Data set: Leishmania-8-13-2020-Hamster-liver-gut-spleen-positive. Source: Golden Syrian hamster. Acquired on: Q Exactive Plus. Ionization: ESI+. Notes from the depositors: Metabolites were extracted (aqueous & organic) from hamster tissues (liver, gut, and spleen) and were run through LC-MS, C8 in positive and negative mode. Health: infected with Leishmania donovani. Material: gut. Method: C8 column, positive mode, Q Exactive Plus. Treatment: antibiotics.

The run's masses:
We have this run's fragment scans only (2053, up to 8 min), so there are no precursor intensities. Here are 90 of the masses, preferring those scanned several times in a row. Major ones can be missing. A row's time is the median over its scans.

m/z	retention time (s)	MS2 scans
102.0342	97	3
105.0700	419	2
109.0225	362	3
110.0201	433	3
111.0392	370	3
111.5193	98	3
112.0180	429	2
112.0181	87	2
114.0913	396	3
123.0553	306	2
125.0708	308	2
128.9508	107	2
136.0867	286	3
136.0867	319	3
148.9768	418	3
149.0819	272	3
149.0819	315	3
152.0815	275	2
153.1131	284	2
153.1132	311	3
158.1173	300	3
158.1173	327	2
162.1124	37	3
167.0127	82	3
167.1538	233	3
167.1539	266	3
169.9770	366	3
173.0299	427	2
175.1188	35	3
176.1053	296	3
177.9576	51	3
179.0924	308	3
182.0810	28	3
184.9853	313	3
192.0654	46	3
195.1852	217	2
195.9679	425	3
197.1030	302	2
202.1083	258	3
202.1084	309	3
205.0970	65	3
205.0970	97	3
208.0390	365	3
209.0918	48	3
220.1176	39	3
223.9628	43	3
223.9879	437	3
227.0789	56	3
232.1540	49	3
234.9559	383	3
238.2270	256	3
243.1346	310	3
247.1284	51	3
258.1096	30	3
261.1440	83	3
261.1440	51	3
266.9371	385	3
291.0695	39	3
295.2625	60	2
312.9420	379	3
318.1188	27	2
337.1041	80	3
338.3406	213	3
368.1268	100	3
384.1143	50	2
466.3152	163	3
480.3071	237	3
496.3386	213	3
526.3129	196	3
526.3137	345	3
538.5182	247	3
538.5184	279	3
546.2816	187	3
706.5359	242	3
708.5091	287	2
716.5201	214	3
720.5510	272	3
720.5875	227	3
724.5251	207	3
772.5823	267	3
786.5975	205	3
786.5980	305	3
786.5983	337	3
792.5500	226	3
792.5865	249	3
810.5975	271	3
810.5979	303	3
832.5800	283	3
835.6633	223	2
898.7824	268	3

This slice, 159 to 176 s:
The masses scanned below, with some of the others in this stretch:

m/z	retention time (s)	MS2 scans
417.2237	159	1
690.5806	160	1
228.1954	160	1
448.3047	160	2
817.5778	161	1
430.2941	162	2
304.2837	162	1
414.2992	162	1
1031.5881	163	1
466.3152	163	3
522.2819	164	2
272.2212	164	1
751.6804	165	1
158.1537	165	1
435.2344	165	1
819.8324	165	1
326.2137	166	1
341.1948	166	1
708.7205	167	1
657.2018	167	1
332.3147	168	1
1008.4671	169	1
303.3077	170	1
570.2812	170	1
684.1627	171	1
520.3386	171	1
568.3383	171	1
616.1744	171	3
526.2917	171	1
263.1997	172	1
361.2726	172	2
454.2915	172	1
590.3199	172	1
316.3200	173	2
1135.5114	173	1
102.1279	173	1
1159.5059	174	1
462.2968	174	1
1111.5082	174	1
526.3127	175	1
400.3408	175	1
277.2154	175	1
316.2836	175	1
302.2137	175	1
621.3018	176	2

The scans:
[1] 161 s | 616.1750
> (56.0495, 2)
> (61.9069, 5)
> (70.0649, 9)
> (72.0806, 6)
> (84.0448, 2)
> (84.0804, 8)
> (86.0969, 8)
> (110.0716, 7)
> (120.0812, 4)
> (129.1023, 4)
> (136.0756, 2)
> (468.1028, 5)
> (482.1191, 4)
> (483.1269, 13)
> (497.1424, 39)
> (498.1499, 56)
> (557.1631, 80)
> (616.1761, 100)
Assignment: Small ions: 86.0969 C5H12N+, 84.0804 C5H10N+, 72.0806 C4H10N+, 70.0649 C4H8N+.

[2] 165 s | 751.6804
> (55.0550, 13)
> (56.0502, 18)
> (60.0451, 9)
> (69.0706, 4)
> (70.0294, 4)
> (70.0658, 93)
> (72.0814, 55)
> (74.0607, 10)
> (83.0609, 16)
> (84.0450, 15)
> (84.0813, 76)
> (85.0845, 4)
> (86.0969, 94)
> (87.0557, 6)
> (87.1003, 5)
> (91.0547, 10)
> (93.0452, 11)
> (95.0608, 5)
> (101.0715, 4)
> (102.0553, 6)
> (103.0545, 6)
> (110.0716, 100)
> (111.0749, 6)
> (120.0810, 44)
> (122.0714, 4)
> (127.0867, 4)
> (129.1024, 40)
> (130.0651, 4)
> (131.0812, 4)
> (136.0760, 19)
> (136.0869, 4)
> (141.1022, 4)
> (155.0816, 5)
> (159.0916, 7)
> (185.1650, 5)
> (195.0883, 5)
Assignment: Small ions: 159.0916 C10H11N2+, 120.0810 C8H10N+, 103.0545 C8H7+, 102.0553 C4H8NO2+, 95.0608 C5H7N2+, 93.0452 C5H5N2+, 91.0547 C7H7+, 87.0557 C3H7N2O+, 86.0969 C5H12N+, 84.0813 C5H10N+, 84.0450 C4H6NO+, 83.0609 C4H7N2+, 74.0607 C3H8NO+, 72.0814 C4H10N+, 70.0658 C4H8N+, 60.0451 C2H6NO+, 56.0502 C3H6N+, 55.0550 C4H7+.

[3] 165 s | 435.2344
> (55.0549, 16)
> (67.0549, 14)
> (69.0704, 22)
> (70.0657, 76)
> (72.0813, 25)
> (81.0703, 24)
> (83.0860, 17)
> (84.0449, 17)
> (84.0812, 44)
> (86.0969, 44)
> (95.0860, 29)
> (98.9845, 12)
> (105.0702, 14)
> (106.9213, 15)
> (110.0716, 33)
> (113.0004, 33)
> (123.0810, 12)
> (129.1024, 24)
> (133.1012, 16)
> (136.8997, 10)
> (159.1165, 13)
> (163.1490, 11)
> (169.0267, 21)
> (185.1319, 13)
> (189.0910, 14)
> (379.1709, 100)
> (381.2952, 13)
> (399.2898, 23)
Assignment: Small ions: 163.1490 C12H19+, 159.1165 C12H15+, 133.1012 C10H13+, 123.0810 C8H11O+, 105.0702 C8H9+, 95.0860 C7H11+, 86.0969 C5H12N+, 84.0812 C5H10N+, 84.0449 C4H6NO+, 83.0860 C6H11+, 81.0703 C6H9+, 72.0813 C4H10N+, 70.0657 C4H8N+, 69.0704 C5H9+, 67.0549 C5H7+, 55.0549 C4H7+.

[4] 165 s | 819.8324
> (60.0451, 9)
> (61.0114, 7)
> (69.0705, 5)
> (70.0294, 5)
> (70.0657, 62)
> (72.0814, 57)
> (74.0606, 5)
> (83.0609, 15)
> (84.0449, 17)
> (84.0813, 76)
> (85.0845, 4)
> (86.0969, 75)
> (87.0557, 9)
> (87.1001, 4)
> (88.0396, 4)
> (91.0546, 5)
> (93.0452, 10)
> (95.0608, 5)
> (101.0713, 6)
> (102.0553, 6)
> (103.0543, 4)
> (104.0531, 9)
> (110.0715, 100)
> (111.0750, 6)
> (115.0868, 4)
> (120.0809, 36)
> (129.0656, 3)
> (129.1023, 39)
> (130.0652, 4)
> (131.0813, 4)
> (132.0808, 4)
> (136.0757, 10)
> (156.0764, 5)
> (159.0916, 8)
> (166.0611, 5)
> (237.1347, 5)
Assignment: Small ions: 159.0916 C10H11N2+, 120.0809 C8H10N+, 110.0715 C5H8N3+, 102.0553 C4H8NO2+, 101.0713 C4H9N2O+, 93.0452 C5H5N2+, 91.0546 C7H7+, 87.0557 C3H7N2O+, 86.0969 C5H12N+, 84.0813 C5H10N+, 84.0449 C4H6NO+, 83.0609 C4H7N2+, 72.0814 C4H10N+, 70.0657 C4H8N+, 70.0294 C3H4NO+, 60.0451 C2H6NO+.

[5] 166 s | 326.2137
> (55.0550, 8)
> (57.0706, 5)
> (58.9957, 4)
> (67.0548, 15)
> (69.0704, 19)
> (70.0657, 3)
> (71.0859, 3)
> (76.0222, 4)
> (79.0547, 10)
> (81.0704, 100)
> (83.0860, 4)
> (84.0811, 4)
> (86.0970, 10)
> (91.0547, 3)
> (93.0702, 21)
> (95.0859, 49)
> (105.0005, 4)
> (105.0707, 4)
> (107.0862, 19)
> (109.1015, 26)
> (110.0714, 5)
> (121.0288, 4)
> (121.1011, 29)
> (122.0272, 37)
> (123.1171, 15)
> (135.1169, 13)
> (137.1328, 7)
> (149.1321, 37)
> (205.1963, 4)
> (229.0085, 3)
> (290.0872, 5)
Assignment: Tentatively S-farnesylcysteine, CC(C)=CCCC(C)=CCCC(C)=CCSCC(N)C(=O)O (C18H31NO2S, [M+H]+). Estimated probability 0.70. Class: Prenol lipids.
Chance of each structure for C18H31NO2S [M+H]+:
S-farnesylcysteine, CC(C)=CCCC(C)=CCCC(C)=CCSCC(N)C(=O)O: 0.70
CC(C)=CCCC(C)=CCCC(C)=CCNC(CS)C(=O)O: 0.08
something else: 0.22
Annotated peaks:
205.1963 = C15H25+
149.1321 = C11H17+
137.1328 = C10H17+
135.1169 = C10H15+
123.1171 = C9H15+
122.0272 = C3H8NO2S+
121.1011 = C9H13+
121.0288 = C7H5O2+
109.1015 = C8H13+
107.0862 = C8H11+
105.0707 = C8H9+
95.0859 = C7H11+
93.0702 = C7H9+
86.0970 = C5H12N+
84.0811 = C5H10N+
83.0860 = C6H11+
81.0704 = C6H9+
79.0547 = C6H7+
69.0704 = C5H9+
67.0548 = C5H7+
57.0706 = C4H9+
55.0550 = C4H7+

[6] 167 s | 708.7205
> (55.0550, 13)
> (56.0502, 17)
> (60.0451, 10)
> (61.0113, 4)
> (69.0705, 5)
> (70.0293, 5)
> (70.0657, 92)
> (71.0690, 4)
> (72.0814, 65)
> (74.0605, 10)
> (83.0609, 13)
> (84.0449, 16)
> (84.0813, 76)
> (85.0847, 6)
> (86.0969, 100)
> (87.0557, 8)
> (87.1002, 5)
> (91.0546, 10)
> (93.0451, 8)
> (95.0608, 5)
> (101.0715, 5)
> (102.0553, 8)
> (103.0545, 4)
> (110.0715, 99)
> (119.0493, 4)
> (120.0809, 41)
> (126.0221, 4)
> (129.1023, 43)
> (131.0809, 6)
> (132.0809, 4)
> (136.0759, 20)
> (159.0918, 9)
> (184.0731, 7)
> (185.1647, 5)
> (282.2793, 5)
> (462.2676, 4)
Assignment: Small ions: 159.0918 C10H11N2+, 131.0809 C5H11N2O2+, 120.0809 C8H10N+, 110.0715 C5H8N3+, 102.0553 C4H8NO2+, 101.0715 C4H9N2O+, 93.0451 C5H5N2+, 91.0546 C7H7+, 87.0557 C3H7N2O+, 86.0969 C5H12N+, 84.0813 C5H10N+, 84.0449 C4H6NO+, 83.0609 C4H7N2+, 74.0605 C3H8NO+, 72.0814 C4H10N+, 70.0657 C4H8N+, 69.0705 C5H9+, 60.0451 C2H6NO+, 56.0502 C3H6N+, 55.0550 C4H7+.

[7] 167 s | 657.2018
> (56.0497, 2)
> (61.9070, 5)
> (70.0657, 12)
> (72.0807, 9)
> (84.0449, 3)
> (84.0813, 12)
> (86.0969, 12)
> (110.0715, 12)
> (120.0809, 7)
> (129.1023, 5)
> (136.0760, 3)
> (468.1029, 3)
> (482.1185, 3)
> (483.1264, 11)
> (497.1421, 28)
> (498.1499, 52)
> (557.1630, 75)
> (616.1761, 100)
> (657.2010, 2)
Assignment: Small ions: 120.0809 C8H10N+, 110.0715 C5H8N3+, 86.0969 C5H12N+, 84.0813 C5H10N+, 72.0807 C4H10N+, 70.0657 C4H8N+.

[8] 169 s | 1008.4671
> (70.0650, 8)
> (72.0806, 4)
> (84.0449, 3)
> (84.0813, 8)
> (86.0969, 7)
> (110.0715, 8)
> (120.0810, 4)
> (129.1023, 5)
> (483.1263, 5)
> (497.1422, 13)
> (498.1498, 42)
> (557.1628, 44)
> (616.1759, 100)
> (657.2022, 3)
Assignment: Small ions: 86.0969 C5H12N+, 84.0813 C5H10N+, 70.0650 C4H8N+.

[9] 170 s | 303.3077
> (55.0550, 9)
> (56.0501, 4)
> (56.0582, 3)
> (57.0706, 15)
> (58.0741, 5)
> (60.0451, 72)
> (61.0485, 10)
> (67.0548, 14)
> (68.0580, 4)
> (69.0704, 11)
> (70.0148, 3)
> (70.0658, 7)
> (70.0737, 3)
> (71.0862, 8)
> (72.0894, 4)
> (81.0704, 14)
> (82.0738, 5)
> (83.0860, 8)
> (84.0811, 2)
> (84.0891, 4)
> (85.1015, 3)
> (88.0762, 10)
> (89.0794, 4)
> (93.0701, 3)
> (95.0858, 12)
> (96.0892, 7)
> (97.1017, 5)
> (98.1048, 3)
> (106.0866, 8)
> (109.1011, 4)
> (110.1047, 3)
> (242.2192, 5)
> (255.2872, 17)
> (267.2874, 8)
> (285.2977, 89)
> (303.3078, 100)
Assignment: The ion is C18H40NO2+. What was isolated is the M+1 isotope of that ion. Estimated probability 0.96.

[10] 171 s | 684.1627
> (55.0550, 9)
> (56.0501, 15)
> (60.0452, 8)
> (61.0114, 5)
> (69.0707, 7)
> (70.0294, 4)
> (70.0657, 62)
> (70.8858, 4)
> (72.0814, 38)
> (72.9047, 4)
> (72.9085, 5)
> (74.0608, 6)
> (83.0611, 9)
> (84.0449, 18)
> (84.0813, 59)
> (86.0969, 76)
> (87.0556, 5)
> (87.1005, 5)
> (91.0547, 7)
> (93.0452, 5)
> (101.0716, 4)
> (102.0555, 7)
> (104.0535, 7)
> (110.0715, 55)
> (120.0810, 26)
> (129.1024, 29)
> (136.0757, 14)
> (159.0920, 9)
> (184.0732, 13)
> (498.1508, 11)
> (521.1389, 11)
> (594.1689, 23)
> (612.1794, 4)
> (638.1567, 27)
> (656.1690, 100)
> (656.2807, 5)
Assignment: Precursor loses CO to 656.1690. Small ions: 159.0920 C10H11N2+, 120.0810 C8H10N+, 110.0715 C5H8N3+, 102.0555 C4H8NO2+, 93.0452 C5H5N2+, 91.0547 C7H7+, 87.0556 C3H7N2O+, 86.0969 C5H12N+, 84.0813 C5H10N+, 84.0449 C4H6NO+, 83.0611 C4H7N2+, 74.0608 C3H8NO+, 72.0814 C4H10N+, 70.0657 C4H8N+, 69.0707 C5H9+, 60.0452 C2H6NO+, 56.0501 C3H6N+, 55.0550 C4H7+.

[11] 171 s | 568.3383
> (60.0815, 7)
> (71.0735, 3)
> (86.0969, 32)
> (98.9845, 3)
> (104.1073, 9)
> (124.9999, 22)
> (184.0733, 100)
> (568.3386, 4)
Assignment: Fragments are those of a lysophosphatidylcholine. Mass fits LPC 22:6, C30H50NO7P, as [M+H]+. Double-bond position and branching are not determined.
Annotated peaks:
568.3386 = precursor
184.0733 = C5H15NO4P+
124.9999 = C2H6O4P+
104.1073 = C5H14NO+
86.0969 = C5H12N+
60.0815 = C3H10N+

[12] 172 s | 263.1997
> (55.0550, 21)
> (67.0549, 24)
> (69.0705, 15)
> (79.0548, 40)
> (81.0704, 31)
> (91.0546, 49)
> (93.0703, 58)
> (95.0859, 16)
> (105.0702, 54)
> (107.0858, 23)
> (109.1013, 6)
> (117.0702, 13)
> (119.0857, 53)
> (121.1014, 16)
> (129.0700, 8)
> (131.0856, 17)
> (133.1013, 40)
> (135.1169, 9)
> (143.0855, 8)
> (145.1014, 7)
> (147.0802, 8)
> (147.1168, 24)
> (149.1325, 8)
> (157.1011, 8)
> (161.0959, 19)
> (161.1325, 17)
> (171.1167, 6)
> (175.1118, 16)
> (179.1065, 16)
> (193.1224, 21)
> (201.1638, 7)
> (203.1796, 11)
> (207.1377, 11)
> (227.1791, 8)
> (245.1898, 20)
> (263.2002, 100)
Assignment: Tentatively the lipid FA 17:3;O (C17H28O3, [M+H-H2O]+). Estimated probability 0.69.
Annotated peaks:
263.2002 = precursor
245.1898 = C17H25O+ loss of H2O
227.1791 = C17H23+ loss of 2 H2O
207.1377 = C13H19O2+ loss of C4H8
203.1796 = C15H23+ loss of C2H4O2
201.1638 = C15H21+ loss of C2H6O2
193.1224 = C12H17O2+ loss of C5H10
179.1065 = C11H15O2+ loss of C6H12
175.1118 = C12H15O+ loss of C5H12O
161.1325 = C12H17+
161.0959 = C11H13O+
149.1325 = C11H17+
147.1168 = C11H15+
147.0802 = C10H11O+
145.1014 = C11H13+
143.0855 = C11H11+
135.1169 = C10H15+
133.1013 = C10H13+
131.0856 = C10H11+
129.0700 = C10H9+
121.1014 = C9H13+
119.0857 = C9H11+
117.0702 = C9H9+
109.1013 = C8H13+
107.0858 = C8H11+
105.0702 = C8H9+
95.0859 = C7H11+
93.0703 = C7H9+
91.0546 = C7H7+
81.0704 = C6H9+
79.0548 = C6H7+
69.0705 = C5H9+
67.0549 = C5H7+
55.0550 = C4H7+

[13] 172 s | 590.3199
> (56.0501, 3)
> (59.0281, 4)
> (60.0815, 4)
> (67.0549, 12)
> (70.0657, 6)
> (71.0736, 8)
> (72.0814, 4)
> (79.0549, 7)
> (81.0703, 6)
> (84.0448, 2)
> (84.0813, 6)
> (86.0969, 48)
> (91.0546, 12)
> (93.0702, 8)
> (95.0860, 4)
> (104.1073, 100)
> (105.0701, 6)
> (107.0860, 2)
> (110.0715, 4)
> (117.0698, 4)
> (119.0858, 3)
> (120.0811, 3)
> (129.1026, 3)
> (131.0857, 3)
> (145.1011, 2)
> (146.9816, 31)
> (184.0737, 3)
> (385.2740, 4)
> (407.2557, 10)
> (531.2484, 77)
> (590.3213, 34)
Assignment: Appears at about the same time as scan 11, and together they fit one molecule, C30H50NO7P, as [M+H]+ there and [M+Na]+ here. Tentatively the lipid LPC 22:6 (C30H50NO7P, [M+Na]+). Estimated probability 0.68.
Annotated peaks:
590.3213 = precursor
531.2484 = C27H41NaO7P+ loss of C3H9N
146.9816 = C2H5NaO4P+
105.0701 = C8H9+
104.1073 = C5H14NO+
93.0702 = C7H9+
91.0546 = C7H7+
86.0969 = C5H12N+
84.0813 = C5H10N+
81.0703 = C6H9+
79.0549 = C6H7+
72.0814 = C4H10N+
70.0657 = C4H8N+
67.0549 = C5H7+
60.0815 = C3H10N+

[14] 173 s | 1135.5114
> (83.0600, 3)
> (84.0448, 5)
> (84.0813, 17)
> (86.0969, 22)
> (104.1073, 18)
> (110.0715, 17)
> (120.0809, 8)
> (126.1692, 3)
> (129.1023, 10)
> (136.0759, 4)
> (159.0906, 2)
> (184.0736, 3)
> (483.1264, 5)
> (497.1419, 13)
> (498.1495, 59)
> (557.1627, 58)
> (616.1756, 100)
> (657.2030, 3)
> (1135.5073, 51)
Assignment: Small ions: 120.0809 C8H10N+, 110.0715 C5H8N3+, 104.1073 C5H14NO+, 86.0969 C5H12N+, 84.0813 C5H10N+.

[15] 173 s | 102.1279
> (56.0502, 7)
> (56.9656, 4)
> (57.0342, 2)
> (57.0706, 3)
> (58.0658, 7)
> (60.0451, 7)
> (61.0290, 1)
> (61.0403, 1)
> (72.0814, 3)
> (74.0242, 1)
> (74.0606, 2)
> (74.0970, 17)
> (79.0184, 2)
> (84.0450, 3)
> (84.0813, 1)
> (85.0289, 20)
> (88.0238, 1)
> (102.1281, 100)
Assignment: The ion is C6H16N+.

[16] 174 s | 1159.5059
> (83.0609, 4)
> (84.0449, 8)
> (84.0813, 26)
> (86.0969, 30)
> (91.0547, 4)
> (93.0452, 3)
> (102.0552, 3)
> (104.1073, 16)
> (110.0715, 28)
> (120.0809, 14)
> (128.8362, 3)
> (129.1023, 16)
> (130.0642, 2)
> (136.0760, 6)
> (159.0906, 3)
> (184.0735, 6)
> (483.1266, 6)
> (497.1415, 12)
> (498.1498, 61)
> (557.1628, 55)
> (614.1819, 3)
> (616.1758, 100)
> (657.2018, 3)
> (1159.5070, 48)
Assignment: Small ions: 120.0809 C8H10N+, 110.0715 C5H8N3+, 104.1073 C5H14NO+, 86.0969 C5H12N+, 84.0813 C5H10N+, 84.0449 C4H6NO+.

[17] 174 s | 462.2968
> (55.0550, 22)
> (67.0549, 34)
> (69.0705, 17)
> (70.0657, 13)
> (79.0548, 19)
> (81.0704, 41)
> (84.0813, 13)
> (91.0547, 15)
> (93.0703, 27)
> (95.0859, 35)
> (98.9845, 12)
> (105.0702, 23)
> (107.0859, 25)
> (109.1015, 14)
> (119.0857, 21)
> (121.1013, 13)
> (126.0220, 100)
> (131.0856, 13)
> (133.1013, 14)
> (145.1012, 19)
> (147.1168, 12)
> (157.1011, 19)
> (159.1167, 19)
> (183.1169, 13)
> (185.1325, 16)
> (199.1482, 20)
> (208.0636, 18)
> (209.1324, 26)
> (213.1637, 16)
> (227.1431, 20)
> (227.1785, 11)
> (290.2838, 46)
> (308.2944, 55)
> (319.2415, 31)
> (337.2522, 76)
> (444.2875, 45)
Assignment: The ion is C23H45NO6P+. Another ion of the same compound would help confirm this. Estimated probability 0.95.
Annotated peaks:
444.2875 = C23H43NO5P+ loss of H2O
337.2522 = C17H38O4P+
319.2415 = C17H36O3P+
308.2944 = C20H38NO+
290.2838 = C20H36N+
227.1431 = C16H19O+
213.1637 = C16H21+
209.1324 = C16H17+
199.1482 = C15H19+
185.1325 = C14H17+
183.1169 = C14H15+
159.1167 = C12H15+
157.1011 = C12H13+
147.1168 = C11H15+
145.1012 = C11H13+
133.1013 = C10H13+
131.0856 = C10H11+
121.1013 = C9H13+
119.0857 = C9H11+
109.1015 = C8H13+
107.0859 = C8H11+
105.0702 = C8H9+
98.9845 = H4O4P+
95.0859 = C7H11+
93.0703 = C7H9+
91.0547 = C7H7+
84.0813 = C5H10N+
81.0704 = C6H9+
79.0548 = C6H7+
70.0657 = C4H8N+
69.0705 = C5H9+
67.0549 = C5H7+
55.0550 = C4H7+

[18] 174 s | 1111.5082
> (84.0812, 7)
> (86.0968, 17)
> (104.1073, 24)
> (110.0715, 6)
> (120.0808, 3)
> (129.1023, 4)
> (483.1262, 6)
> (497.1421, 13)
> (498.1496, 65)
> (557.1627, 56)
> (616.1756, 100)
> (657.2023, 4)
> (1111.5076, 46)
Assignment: Small ions: 110.0715 C5H8N3+, 104.1073 C5H14NO+, 86.0968 C5H12N+, 84.0812 C5H10N+.

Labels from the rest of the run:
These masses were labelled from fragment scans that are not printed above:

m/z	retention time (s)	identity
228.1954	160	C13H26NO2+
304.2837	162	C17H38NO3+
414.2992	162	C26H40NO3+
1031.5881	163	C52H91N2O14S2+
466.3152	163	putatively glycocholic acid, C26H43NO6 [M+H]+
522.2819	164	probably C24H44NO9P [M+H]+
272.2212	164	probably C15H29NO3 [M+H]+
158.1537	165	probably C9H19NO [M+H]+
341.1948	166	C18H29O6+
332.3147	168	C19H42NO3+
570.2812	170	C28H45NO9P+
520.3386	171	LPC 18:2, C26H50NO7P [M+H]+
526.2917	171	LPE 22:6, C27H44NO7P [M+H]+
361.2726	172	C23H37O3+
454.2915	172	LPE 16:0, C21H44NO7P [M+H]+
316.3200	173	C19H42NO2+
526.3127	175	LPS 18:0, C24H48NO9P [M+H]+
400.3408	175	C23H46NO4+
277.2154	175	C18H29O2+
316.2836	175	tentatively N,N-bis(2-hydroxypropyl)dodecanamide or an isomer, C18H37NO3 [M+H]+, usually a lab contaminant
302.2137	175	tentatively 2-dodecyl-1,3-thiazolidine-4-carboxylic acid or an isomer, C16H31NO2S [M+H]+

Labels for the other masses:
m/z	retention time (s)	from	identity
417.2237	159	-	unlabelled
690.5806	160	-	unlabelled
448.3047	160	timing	probably [M+H-H2O]+ of the molecule that gives 466.3152 (putatively glycocholic acid)
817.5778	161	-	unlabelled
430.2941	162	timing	probably [M+H-2H2O]+ of the molecule that gives 466.3152 (putatively glycocholic acid)
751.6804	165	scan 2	unlabelled
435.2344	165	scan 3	unlabelled
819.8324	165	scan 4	unlabelled
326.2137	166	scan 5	tentatively S-farnesylcysteine, C18H31NO2S [M+H]+
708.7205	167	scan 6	unlabelled
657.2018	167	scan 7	unlabelled
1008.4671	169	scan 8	unlabelled
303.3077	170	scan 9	perhaps an isotope peak of C18H40NO2+
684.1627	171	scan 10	unlabelled
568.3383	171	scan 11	LPC 22:6, C30H50NO7P [M+H]+
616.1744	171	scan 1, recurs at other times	unlabelled (perhaps background, or a peak's tail)
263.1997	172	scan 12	tentatively FA 17:3;O, C17H28O3 [M+H-H2O]+
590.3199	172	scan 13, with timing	probably [M+Na]+ of the molecule that gives 568.3383 (LPC 22:6)
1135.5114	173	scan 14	unlabelled
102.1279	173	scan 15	probably C6H16N+
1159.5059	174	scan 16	unlabelled
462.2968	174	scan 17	probably C23H45NO6P+
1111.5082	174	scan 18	unlabelled
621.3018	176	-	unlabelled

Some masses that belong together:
- At 163 s, 3 masses probably come from one molecule, putatively glycocholic acid (C26H43NO6): 466.3152 [M+H]+, 448.3047 [M+H-H2O]+ and 430.2941 [M+H-2H2O]+.
- At 171 s, 2 masses probably come from one molecule, LPC 22:6 (C30H50NO7P): 568.3383 [M+H]+ and 590.3199 [M+Na]+.